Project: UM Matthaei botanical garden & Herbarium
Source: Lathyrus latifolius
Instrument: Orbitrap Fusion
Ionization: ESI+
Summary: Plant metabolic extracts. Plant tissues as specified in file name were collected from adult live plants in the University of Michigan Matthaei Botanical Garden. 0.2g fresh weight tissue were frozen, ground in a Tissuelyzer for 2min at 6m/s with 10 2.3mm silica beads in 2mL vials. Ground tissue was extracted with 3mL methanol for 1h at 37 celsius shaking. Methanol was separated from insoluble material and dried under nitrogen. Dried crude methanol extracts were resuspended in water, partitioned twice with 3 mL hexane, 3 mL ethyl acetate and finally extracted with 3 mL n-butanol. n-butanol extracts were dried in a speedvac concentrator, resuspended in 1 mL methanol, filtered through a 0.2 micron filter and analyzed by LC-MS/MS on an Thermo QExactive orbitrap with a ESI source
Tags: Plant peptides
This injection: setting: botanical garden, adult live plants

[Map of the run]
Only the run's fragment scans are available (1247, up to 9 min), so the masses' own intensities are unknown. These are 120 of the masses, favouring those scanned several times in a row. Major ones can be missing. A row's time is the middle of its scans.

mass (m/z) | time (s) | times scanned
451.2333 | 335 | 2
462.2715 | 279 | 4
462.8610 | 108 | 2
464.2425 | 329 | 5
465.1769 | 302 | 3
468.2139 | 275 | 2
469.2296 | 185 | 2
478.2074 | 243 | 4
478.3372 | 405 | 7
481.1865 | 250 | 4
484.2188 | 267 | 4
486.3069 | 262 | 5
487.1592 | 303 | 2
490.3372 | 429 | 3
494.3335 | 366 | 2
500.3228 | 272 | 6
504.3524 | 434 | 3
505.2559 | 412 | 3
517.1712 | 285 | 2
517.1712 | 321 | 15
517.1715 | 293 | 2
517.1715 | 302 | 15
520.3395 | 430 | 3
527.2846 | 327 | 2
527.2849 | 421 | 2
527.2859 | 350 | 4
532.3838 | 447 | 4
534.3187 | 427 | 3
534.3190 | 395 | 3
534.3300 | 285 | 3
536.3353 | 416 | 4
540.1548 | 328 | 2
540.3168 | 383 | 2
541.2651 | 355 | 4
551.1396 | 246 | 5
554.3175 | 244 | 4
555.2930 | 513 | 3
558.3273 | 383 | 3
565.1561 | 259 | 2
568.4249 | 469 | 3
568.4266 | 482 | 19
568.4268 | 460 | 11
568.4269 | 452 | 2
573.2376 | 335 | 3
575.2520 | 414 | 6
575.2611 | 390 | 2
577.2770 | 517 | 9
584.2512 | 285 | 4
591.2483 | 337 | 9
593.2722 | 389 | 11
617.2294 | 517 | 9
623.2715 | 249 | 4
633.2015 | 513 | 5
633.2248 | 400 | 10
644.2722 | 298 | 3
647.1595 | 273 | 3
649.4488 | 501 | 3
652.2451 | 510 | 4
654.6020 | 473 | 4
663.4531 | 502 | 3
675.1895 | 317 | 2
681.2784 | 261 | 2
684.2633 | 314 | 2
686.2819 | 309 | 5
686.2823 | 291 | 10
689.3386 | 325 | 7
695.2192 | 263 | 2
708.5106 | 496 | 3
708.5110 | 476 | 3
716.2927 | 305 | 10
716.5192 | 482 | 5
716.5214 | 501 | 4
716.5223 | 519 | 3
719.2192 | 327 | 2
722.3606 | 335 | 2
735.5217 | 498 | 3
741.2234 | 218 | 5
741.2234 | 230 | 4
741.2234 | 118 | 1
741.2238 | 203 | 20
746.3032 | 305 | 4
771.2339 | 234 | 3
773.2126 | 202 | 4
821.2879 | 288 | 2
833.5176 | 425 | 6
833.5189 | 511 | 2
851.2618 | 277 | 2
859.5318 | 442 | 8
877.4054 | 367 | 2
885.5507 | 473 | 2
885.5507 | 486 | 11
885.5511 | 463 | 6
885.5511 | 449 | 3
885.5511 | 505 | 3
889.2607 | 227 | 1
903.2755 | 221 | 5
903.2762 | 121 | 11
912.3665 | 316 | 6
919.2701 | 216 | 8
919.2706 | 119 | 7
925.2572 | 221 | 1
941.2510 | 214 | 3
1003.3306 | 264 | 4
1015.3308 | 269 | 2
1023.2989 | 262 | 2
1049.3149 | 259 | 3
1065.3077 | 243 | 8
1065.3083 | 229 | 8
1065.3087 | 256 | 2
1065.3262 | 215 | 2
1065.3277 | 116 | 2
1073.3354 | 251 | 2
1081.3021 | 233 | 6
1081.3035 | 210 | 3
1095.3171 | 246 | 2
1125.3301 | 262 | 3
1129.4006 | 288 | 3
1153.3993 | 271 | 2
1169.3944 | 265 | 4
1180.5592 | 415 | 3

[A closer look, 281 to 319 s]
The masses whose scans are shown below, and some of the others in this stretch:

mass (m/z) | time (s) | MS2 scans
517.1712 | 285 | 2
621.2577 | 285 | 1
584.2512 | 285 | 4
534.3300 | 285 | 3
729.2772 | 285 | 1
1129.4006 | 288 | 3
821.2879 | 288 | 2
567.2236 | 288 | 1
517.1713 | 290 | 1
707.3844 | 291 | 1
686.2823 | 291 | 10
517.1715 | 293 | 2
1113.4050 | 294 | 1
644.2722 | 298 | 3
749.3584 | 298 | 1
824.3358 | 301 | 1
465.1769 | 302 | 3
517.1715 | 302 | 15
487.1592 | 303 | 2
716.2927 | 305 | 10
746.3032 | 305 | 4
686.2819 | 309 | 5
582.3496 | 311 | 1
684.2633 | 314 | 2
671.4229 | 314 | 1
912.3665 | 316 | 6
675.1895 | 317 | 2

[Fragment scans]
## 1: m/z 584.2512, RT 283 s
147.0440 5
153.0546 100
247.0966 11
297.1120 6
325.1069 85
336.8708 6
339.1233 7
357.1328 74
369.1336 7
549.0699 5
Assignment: Tentative formulas, best first: C31H38NO10+ 0.15.

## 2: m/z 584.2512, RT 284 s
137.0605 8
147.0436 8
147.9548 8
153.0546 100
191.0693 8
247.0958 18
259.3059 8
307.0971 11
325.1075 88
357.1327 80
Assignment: Fragments with one fitting formula: 137.0605 C8H9O2+. Tentative formulas, best first: C31H38NO10+ 0.11.

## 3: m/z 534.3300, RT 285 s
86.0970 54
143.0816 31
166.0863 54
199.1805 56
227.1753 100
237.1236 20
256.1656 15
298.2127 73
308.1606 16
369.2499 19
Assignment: Ion C27H44N5O6+, likely [M+H]+ of C27H43N5O6; structure open. Class: Polypeptides.
Candidates for C27H43N5O6 [M+H]+, with the chance of each:
CC(C)CC(N)C(=O)NC(CC(C)C)C(=O)NC(C)C(=O)NC(C)C(=O)NC(Cc1ccccc1)C(=O)O (in silico), p=0.08
CCC(C)C(N)C(=O)NC(CC(C)C)C(=O)NC(C)C(=O)NC(C)C(=O)NC(Cc1ccccc1)C(=O)O (in silico), p=0.03
none of these, p=0.89
Peak formulas, by exact mass:
86.0970 C5H12N+
143.0816 C6H11N2O2+
166.0863 C9H12NO2+
199.1805 C11H23N2O+
227.1753 C12H23N2O2+
237.1236 C12H17N2O3+
256.1656 C12H22N3O3+
298.2127 C15H28N3O3+
308.1606 C15H22N3O4+
369.2499 C18H33N4O4+

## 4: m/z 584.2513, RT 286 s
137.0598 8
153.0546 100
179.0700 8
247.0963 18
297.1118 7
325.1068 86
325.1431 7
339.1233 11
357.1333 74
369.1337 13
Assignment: Tentative formulas, best first: C31H38NO10+ 0.12.

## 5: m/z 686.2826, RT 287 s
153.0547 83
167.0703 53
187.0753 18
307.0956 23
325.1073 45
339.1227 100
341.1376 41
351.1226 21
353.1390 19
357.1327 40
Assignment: Ion C35H44NO13+, likely [M+NH4]+ of C35H40O13; structure open.
Candidates for C35H40O13 [M+NH4]+, with the chance of each:
COc1cc(C(OC(C)=O)C(CO)Oc2c(OC)cc(C3Oc4c(OC)cc(C=CCO)cc4C3CO)cc2OC)ccc1OC(C)=O (in silico), p=0.14
COc1cc(C2OC(c3cc(OC)c(OC(CO)C(OC(C)=O)c4ccc(OC(C)=O)c(OC)c4)c(OC)c3)C3COCC23)ccc1O, p=0.07
none of these, p=0.79
Peak formulas, by exact mass:
153.0547 C8H9O3+
167.0703 C9H11O3+
187.0753 C12H11O2+
307.0956 C19H15O4+
325.1073 C19H17O5+
339.1227 C20H19O5+
341.1376 C20H21O5+
351.1226 C21H19O5+
353.1390 C21H21O5+
357.1327 C20H21O6+

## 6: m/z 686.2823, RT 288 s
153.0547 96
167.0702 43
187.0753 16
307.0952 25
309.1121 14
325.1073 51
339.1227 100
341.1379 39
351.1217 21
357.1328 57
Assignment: Ion C35H44NO13+, likely [M+NH4]+ of C35H40O13; structure open.
Candidates for C35H40O13 [M+NH4]+, with the chance of each:
COc1cc(C(OC(C)=O)C(CO)Oc2c(OC)cc(C3Oc4c(OC)cc(C=CCO)cc4C3CO)cc2OC)ccc1OC(C)=O (in silico), p=0.14
COc1cc(C2OC(c3cc(OC)c(OC(CO)C(OC(C)=O)c4ccc(OC(C)=O)c(OC)c4)c(OC)c3)C3COCC23)ccc1O, p=0.07
none of these, p=0.79
Peak formulas, by exact mass:
153.0547 C8H9O3+
167.0702 C9H11O3+
187.0753 C12H11O2+
309.1121 C19H17O4+
325.1073 C19H17O5+
339.1227 C20H19O5+
341.1379 C20H21O5+
351.1217 C21H19O5+
357.1328 C20H21O6+

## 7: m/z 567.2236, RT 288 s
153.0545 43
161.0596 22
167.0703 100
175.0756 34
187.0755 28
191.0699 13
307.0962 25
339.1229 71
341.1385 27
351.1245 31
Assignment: Ion formula probably C31H35O10+.
Peak formulas, by exact mass:
153.0545 C8H9O3+
161.0596 C10H9O2+
167.0703 C9H11O3+
175.0756 C11H11O2+
187.0755 C12H11O2+
191.0699 C11H11O3+
307.0962 C19H15O4+
339.1229 C20H19O5+
341.1385 C20H21O5+
351.1245 C21H19O5+

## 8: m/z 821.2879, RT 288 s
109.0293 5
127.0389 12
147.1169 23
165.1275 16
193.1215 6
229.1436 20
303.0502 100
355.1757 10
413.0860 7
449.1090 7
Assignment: Fragments with one fitting formula: 147.1169 C11H15+, 109.0293 C6H5O2+.

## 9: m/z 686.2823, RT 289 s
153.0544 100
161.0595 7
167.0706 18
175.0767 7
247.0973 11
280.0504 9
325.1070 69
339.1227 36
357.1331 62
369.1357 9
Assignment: Ion C35H44NO13+, likely [M+NH4]+ of C35H40O13; structure open.
Candidates for C35H40O13 [M+NH4]+, with the chance of each:
COc1cc(C(OC(C)=O)C(CO)Oc2c(OC)cc(C3Oc4c(OC)cc(C=CCO)cc4C3CO)cc2OC)ccc1OC(C)=O (in silico), p=0.14
COc1cc(C2OC(c3cc(OC)c(OC(CO)C(OC(C)=O)c4ccc(OC(C)=O)c(OC)c4)c(OC)c3)C3COCC23)ccc1O, p=0.07
none of these, p=0.79
Peak formulas, by exact mass:
153.0544 C8H9O3+
161.0595 C10H9O2+
167.0706 C9H11O3+
175.0767 C11H11O2+
247.0973 C14H15O4+
280.0504 C5H14NO12+
325.1070 C19H17O5+
339.1227 C20H19O5+
357.1331 C20H21O6+
369.1357 C21H21O6+

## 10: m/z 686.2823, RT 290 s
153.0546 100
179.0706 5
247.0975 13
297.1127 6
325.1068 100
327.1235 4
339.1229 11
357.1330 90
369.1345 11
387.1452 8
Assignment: Ion C35H44NO13+, likely [M+NH4]+ of C35H40O13; structure open.
Candidates for C35H40O13 [M+NH4]+, with the chance of each:
COc1cc(C(OC(C)=O)C(CO)Oc2c(OC)cc(C3Oc4c(OC)cc(C=CCO)cc4C3CO)cc2OC)ccc1OC(C)=O (in silico), p=0.14
COc1cc(C2OC(c3cc(OC)c(OC(CO)C(OC(C)=O)c4ccc(OC(C)=O)c(OC)c4)c(OC)c3)C3COCC23)ccc1O, p=0.07
none of these, p=0.79
Peak formulas, by exact mass:
153.0546 C8H9O3+
179.0706 C10H11O3+
247.0975 C14H15O4+
297.1127 C18H17O4+
325.1068 C19H17O5+
327.1235 C19H19O5+
339.1229 C20H19O5+
357.1330 C20H21O6+
369.1345 C21H21O6+
387.1452 C21H23O7+

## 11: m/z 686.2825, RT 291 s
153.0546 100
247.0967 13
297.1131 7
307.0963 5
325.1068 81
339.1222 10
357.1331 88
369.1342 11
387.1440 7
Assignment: Ion C35H44NO13+, likely [M+NH4]+ of C35H40O13; structure open.
Candidates for C35H40O13 [M+NH4]+, with the chance of each:
COc1cc(C(OC(C)=O)C(CO)Oc2c(OC)cc(C3Oc4c(OC)cc(C=CCO)cc4C3CO)cc2OC)ccc1OC(C)=O (in silico), p=0.14
COc1cc(C2OC(c3cc(OC)c(OC(CO)C(OC(C)=O)c4ccc(OC(C)=O)c(OC)c4)c(OC)c3)C3COCC23)ccc1O, p=0.07
none of these, p=0.79
Peak formulas, by exact mass:
153.0546 C8H9O3+
247.0967 C14H15O4+
297.1131 C18H17O4+
307.0963 C19H15O4+
325.1068 C19H17O5+
339.1222 C20H19O5+
357.1331 C20H21O6+
369.1342 C21H21O6+
387.1440 C21H23O7+

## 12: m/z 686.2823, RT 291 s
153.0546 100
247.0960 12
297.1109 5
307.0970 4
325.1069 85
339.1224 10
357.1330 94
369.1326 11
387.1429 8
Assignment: Ion C35H44NO13+, likely [M+NH4]+ of C35H40O13; structure open.
Candidates for C35H40O13 [M+NH4]+, with the chance of each:
COc1cc(C(OC(C)=O)C(CO)Oc2c(OC)cc(C3Oc4c(OC)cc(C=CCO)cc4C3CO)cc2OC)ccc1OC(C)=O (in silico), p=0.14
COc1cc(C2OC(c3cc(OC)c(OC(CO)C(OC(C)=O)c4ccc(OC(C)=O)c(OC)c4)c(OC)c3)C3COCC23)ccc1O, p=0.07
none of these, p=0.79
Peak formulas, by exact mass:
153.0546 C8H9O3+
247.0960 C14H15O4+
307.0970 C19H15O4+
325.1069 C19H17O5+
339.1224 C20H19O5+
357.1330 C20H21O6+
369.1326 C21H21O6+
387.1429 C21H23O7+

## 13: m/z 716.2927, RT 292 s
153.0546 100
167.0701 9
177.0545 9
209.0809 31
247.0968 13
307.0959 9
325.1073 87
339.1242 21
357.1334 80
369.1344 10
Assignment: Ion C36H46NO14+, likely [M+NH4]+ of C36H42O14; structure open. A better scan would help confirm this.
Peak formulas, by exact mass:
153.0546 C8H9O3+
167.0701 C9H11O3+
177.0545 C10H9O3+
209.0809 C11H13O4+
247.0968 C14H15O4+
307.0959 C19H15O4+
325.1073 C19H17O5+
339.1242 C20H19O5+
357.1334 C20H21O6+
369.1344 C21H21O6+

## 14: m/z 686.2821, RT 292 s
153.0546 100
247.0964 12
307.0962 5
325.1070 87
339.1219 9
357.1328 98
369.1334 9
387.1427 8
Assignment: Ion C35H44NO13+, likely [M+NH4]+ of C35H40O13; structure open.
Candidates for C35H40O13 [M+NH4]+, with the chance of each:
COc1cc(C(OC(C)=O)C(CO)Oc2c(OC)cc(C3Oc4c(OC)cc(C=CCO)cc4C3CO)cc2OC)ccc1OC(C)=O (in silico), p=0.14
COc1cc(C2OC(c3cc(OC)c(OC(CO)C(OC(C)=O)c4ccc(OC(C)=O)c(OC)c4)c(OC)c3)C3COCC23)ccc1O, p=0.07
none of these, p=0.79
Peak formulas, by exact mass:
153.0546 C8H9O3+
247.0964 C14H15O4+
307.0962 C19H15O4+
325.1070 C19H17O5+
339.1219 C20H19O5+
357.1328 C20H21O6+
369.1334 C21H21O6+
387.1427 C21H23O7+

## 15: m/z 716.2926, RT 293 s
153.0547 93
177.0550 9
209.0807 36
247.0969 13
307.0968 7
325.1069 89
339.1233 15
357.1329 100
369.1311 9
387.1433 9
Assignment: Ion C36H46NO14+, likely [M+NH4]+ of C36H42O14; structure open. A better scan would help confirm this.
Peak formulas, by exact mass:
153.0547 C8H9O3+
177.0550 C10H9O3+
209.0807 C11H13O4+
247.0969 C14H15O4+
307.0968 C19H15O4+
325.1069 C19H17O5+
339.1233 C20H19O5+
357.1329 C20H21O6+
387.1433 C21H23O7+

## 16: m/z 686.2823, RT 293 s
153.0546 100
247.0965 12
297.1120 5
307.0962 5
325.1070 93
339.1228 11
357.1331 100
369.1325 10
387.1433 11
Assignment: Ion C35H44NO13+, likely [M+NH4]+ of C35H40O13; structure open.
Candidates for C35H40O13 [M+NH4]+, with the chance of each:
COc1cc(C(OC(C)=O)C(CO)Oc2c(OC)cc(C3Oc4c(OC)cc(C=CCO)cc4C3CO)cc2OC)ccc1OC(C)=O (in silico), p=0.14
COc1cc(C2OC(c3cc(OC)c(OC(CO)C(OC(C)=O)c4ccc(OC(C)=O)c(OC)c4)c(OC)c3)C3COCC23)ccc1O, p=0.07
none of these, p=0.79
Peak formulas, by exact mass:
153.0546 C8H9O3+
247.0965 C14H15O4+
297.1120 C18H17O4+
307.0962 C19H15O4+
325.1070 C19H17O5+
339.1228 C20H19O5+
357.1331 C20H21O6+
369.1325 C21H21O6+
387.1433 C21H23O7+

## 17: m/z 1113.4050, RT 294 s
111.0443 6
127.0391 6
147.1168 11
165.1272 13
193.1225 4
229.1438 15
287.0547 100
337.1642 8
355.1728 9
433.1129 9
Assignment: Fragments with one fitting formula: 147.1168 C11H15+, 111.0443 C6H7O2+.

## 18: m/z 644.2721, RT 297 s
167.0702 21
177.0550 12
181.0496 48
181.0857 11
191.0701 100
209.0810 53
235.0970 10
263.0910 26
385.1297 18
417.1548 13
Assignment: Ion C33H42NO12+, likely [M+NH4]+ of C33H38O12; structure open.
Peak formulas, by exact mass:
167.0702 C9H11O3+
177.0550 C10H9O3+
181.0496 C9H9O4+
181.0857 C10H13O3+
191.0701 C11H11O3+
209.0810 C11H13O4+
235.0970 C13H15O4+
263.0910 C14H15O5+
385.1297 C21H21O7+
417.1548 C22H25O8+

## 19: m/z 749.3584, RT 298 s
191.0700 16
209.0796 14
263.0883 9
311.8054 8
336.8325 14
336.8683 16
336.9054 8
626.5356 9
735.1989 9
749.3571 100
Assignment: Ion formula probably C33H58NaO17+. This ion alone may not settle the call.

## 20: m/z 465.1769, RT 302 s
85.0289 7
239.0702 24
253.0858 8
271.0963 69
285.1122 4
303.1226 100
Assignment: Ion formula probably C23H29O10+.
Peak formulas, by exact mass:
85.0289 C4H5O2+
239.0702 C15H11O3+
253.0858 C16H13O3+
271.0963 C16H15O4+
285.1122 C17H17O4+
303.1226 C17H19O5+

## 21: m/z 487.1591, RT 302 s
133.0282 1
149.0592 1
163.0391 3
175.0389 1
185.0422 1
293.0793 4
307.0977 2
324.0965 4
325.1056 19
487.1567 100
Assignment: Losses from the precursor: C6H10O5 to 325.1056, C6H12O6 to 307.0977.

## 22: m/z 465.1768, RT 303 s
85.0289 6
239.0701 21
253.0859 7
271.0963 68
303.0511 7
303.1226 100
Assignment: Ion formula probably C23H29O10+.
Peak formulas, by exact mass:
85.0289 C4H5O2+
239.0701 C15H11O3+
253.0859 C16H13O3+
271.0963 C16H15O4+
303.0511 C15H11O7+
303.1226 C17H19O5+

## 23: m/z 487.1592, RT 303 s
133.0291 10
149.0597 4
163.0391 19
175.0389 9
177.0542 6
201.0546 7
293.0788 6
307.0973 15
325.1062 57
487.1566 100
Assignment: Losses from the precursor: C6H10O5 to 325.1062, C6H12O6 to 307.0973.

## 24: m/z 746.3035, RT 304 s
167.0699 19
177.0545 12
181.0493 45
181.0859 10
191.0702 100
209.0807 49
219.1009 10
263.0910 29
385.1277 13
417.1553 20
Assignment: Tentative formulas, best first: C37H48NO15+ 0.41.

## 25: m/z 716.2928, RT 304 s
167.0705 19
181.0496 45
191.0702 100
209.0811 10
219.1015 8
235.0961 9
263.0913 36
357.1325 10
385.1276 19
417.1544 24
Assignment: Ion formula probably C36H46NO14+. A better scan would help confirm this.
Peak formulas, by exact mass:
167.0705 C9H11O3+
181.0496 C9H9O4+
191.0702 C11H11O3+
209.0811 C11H13O4+
219.1015 C13H15O3+
235.0961 C13H15O4+
263.0913 C14H15O5+
357.1325 C20H21O6+
385.1276 C21H21O7+
417.1544 C22H25O8+

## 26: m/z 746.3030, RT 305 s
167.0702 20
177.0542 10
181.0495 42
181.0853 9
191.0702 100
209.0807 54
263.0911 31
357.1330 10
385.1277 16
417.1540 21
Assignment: Ion formula probably C37H48NO15+. This ion alone may not settle the call.
Peak formulas, by exact mass:
167.0702 C9H11O3+
177.0542 C10H9O3+
181.0495 C9H9O4+
191.0702 C11H11O3+
209.0807 C11H13O4+
263.0911 C14H15O5+
357.1330 C20H21O6+
385.1277 C21H21O7+
417.1540 C22H25O8+

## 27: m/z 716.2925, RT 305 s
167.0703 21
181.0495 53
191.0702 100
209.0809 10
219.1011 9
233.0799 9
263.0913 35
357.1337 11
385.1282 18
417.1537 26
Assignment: Ion C36H46NO14+, likely [M+NH4]+ of C36H42O14; structure open. A better scan would help confirm this.
Peak formulas, by exact mass:
167.0703 C9H11O3+
181.0495 C9H9O4+
191.0702 C11H11O3+
209.0809 C11H13O4+
219.1011 C13H15O3+
263.0913 C14H15O5+
357.1337 C20H21O6+
385.1282 C21H21O7+
417.1537 C22H25O8+

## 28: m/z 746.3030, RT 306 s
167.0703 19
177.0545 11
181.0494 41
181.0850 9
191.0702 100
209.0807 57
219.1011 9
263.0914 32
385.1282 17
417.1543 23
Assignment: Ion formula probably C37H48NO15+. This ion alone may not settle the call.
Peak formulas, by exact mass:
167.0703 C9H11O3+
177.0545 C10H9O3+
181.0494 C9H9O4+
191.0702 C11H11O3+
209.0807 C11H13O4+
219.1011 C13H15O3+
263.0914 C14H15O5+
385.1282 C21H21O7+
417.1543 C22H25O8+

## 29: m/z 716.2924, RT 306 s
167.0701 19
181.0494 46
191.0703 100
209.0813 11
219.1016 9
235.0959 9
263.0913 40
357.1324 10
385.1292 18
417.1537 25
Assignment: Ion C36H46NO14+, likely [M+NH4]+ of C36H42O14; structure open. A better scan would help confirm this.
Peak formulas, by exact mass:
167.0701 C9H11O3+
181.0494 C9H9O4+
191.0703 C11H11O3+
209.0813 C11H13O4+
219.1016 C13H15O3+
235.0959 C13H15O4+
263.0913 C14H15O5+
357.1324 C20H21O6+
385.1292 C21H21O7+
417.1537 C22H25O8+

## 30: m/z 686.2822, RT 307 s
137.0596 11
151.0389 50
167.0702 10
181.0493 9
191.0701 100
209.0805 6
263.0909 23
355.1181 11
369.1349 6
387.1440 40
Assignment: Tentative formulas, best first: C35H44NO13+ 0.21.

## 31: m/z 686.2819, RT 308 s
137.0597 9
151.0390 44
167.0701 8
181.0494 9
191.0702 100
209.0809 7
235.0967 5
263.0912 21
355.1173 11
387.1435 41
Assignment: Tentative formulas, best first: C35H44NO13+ 0.43.

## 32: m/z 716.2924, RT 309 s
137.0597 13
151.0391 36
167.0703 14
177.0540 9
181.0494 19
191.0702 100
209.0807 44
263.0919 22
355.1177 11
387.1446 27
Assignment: Ion C36H46NO14+, likely [M+NH4]+ of C36H42O14; structure open. A better scan would help confirm this.
Peak formulas, by exact mass:
137.0597 C8H9O2+
151.0391 C8H7O3+
167.0703 C9H11O3+
181.0494 C9H9O4+
191.0702 C11H11O3+
209.0807 C11H13O4+
263.0919 C14H15O5+
355.1177 C20H19O6+
387.1446 C21H23O7+

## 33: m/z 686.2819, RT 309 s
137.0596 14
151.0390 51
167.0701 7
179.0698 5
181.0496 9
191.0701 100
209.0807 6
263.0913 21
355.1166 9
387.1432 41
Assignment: Tentative formulas, best first: C35H44NO13+ 0.41.

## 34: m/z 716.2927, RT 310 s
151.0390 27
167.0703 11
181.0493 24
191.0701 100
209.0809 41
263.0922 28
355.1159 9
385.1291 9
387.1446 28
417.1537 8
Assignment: Ion C36H46NO14+, likely [M+NH4]+ of C36H42O14; structure open. A better scan would help confirm this.
Peak formulas, by exact mass:
151.0390 C8H7O3+
167.0703 C9H11O3+
181.0493 C9H9O4+
191.0701 C11H11O3+
209.0809 C11H13O4+
263.0922 C14H15O5+
385.1291 C21H21O7+
387.1446 C21H23O7+
417.1537 C22H25O8+

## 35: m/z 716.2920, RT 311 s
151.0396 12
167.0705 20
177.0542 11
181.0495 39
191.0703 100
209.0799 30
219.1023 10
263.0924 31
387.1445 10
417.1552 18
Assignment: Ion C36H46NO14+, likely [M+NH4]+ of C36H42O14; structure open. A better scan would help confirm this.
Peak formulas, by exact mass:
151.0396 C8H7O3+
167.0705 C9H11O3+
177.0542 C10H9O3+
181.0495 C9H9O4+
191.0703 C11H11O3+
219.1023 C13H15O3+
263.0924 C14H15O5+
387.1445 C21H23O7+
417.1552 C22H25O8+

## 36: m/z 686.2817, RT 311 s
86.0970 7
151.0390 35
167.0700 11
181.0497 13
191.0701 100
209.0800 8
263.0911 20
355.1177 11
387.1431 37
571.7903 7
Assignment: Fragments with one fitting formula: 86.0970 C5H12N+.

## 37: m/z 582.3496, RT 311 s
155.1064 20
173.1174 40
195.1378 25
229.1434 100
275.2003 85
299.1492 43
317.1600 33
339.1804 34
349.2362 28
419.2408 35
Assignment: Ion formula probably C27H52NO12+. A better scan would help confirm this.
Peak formulas, by exact mass:
155.1064 C9H15O2+
173.1174 C9H17O3+
195.1378 C12H19O2+
229.1434 C12H21O4+
275.2003 C18H27O2+
299.1492 C15H23O6+
317.1600 C15H25O7+

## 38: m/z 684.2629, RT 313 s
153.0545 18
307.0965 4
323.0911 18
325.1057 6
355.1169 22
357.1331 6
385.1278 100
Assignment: Tentative formulas, best first: C28H47NO16P+ 0.37; C33H43NNaO13+ 0.11.

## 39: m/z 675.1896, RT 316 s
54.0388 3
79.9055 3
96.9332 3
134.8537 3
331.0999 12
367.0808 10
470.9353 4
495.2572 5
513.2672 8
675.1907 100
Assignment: Ion C30H36NaO16+, likely [M+Na]+ of C30H36O16; structure open.

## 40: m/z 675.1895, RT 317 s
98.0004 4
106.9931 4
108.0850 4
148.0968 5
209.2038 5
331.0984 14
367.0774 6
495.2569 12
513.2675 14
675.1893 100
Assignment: Composition C30H36NaO16+; not identified further. A better scan would help confirm this.

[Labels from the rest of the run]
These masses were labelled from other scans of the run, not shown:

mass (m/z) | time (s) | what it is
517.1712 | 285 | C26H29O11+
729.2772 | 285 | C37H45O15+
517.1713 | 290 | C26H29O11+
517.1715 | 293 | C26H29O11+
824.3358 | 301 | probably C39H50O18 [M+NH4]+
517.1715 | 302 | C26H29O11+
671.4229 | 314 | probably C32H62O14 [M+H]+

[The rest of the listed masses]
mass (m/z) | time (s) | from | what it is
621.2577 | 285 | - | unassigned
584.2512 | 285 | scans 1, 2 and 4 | unassigned
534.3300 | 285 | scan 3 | probably C27H43N5O6 [M+H]+
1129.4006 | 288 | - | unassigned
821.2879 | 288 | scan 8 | unassigned
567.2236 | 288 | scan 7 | tentatively C31H35O10+
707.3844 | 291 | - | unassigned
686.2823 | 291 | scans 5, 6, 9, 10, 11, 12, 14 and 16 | probably C35H40O13 [M+NH4]+
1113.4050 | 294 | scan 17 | unassigned
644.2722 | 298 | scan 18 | probably C33H38O12 [M+NH4]+
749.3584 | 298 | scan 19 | tentatively C33H58NaO17+
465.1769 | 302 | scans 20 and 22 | tentatively C23H29O10+
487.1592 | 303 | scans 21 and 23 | unassigned
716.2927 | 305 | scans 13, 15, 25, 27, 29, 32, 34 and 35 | probably C36H42O14 [M+NH4]+
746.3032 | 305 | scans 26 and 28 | tentatively C37H48NO15+
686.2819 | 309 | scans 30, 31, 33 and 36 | unassigned
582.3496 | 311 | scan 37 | tentatively C27H52NO12+
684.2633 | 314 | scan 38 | unassigned
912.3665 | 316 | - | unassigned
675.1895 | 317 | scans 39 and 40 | probably C30H36O16 [M+Na]+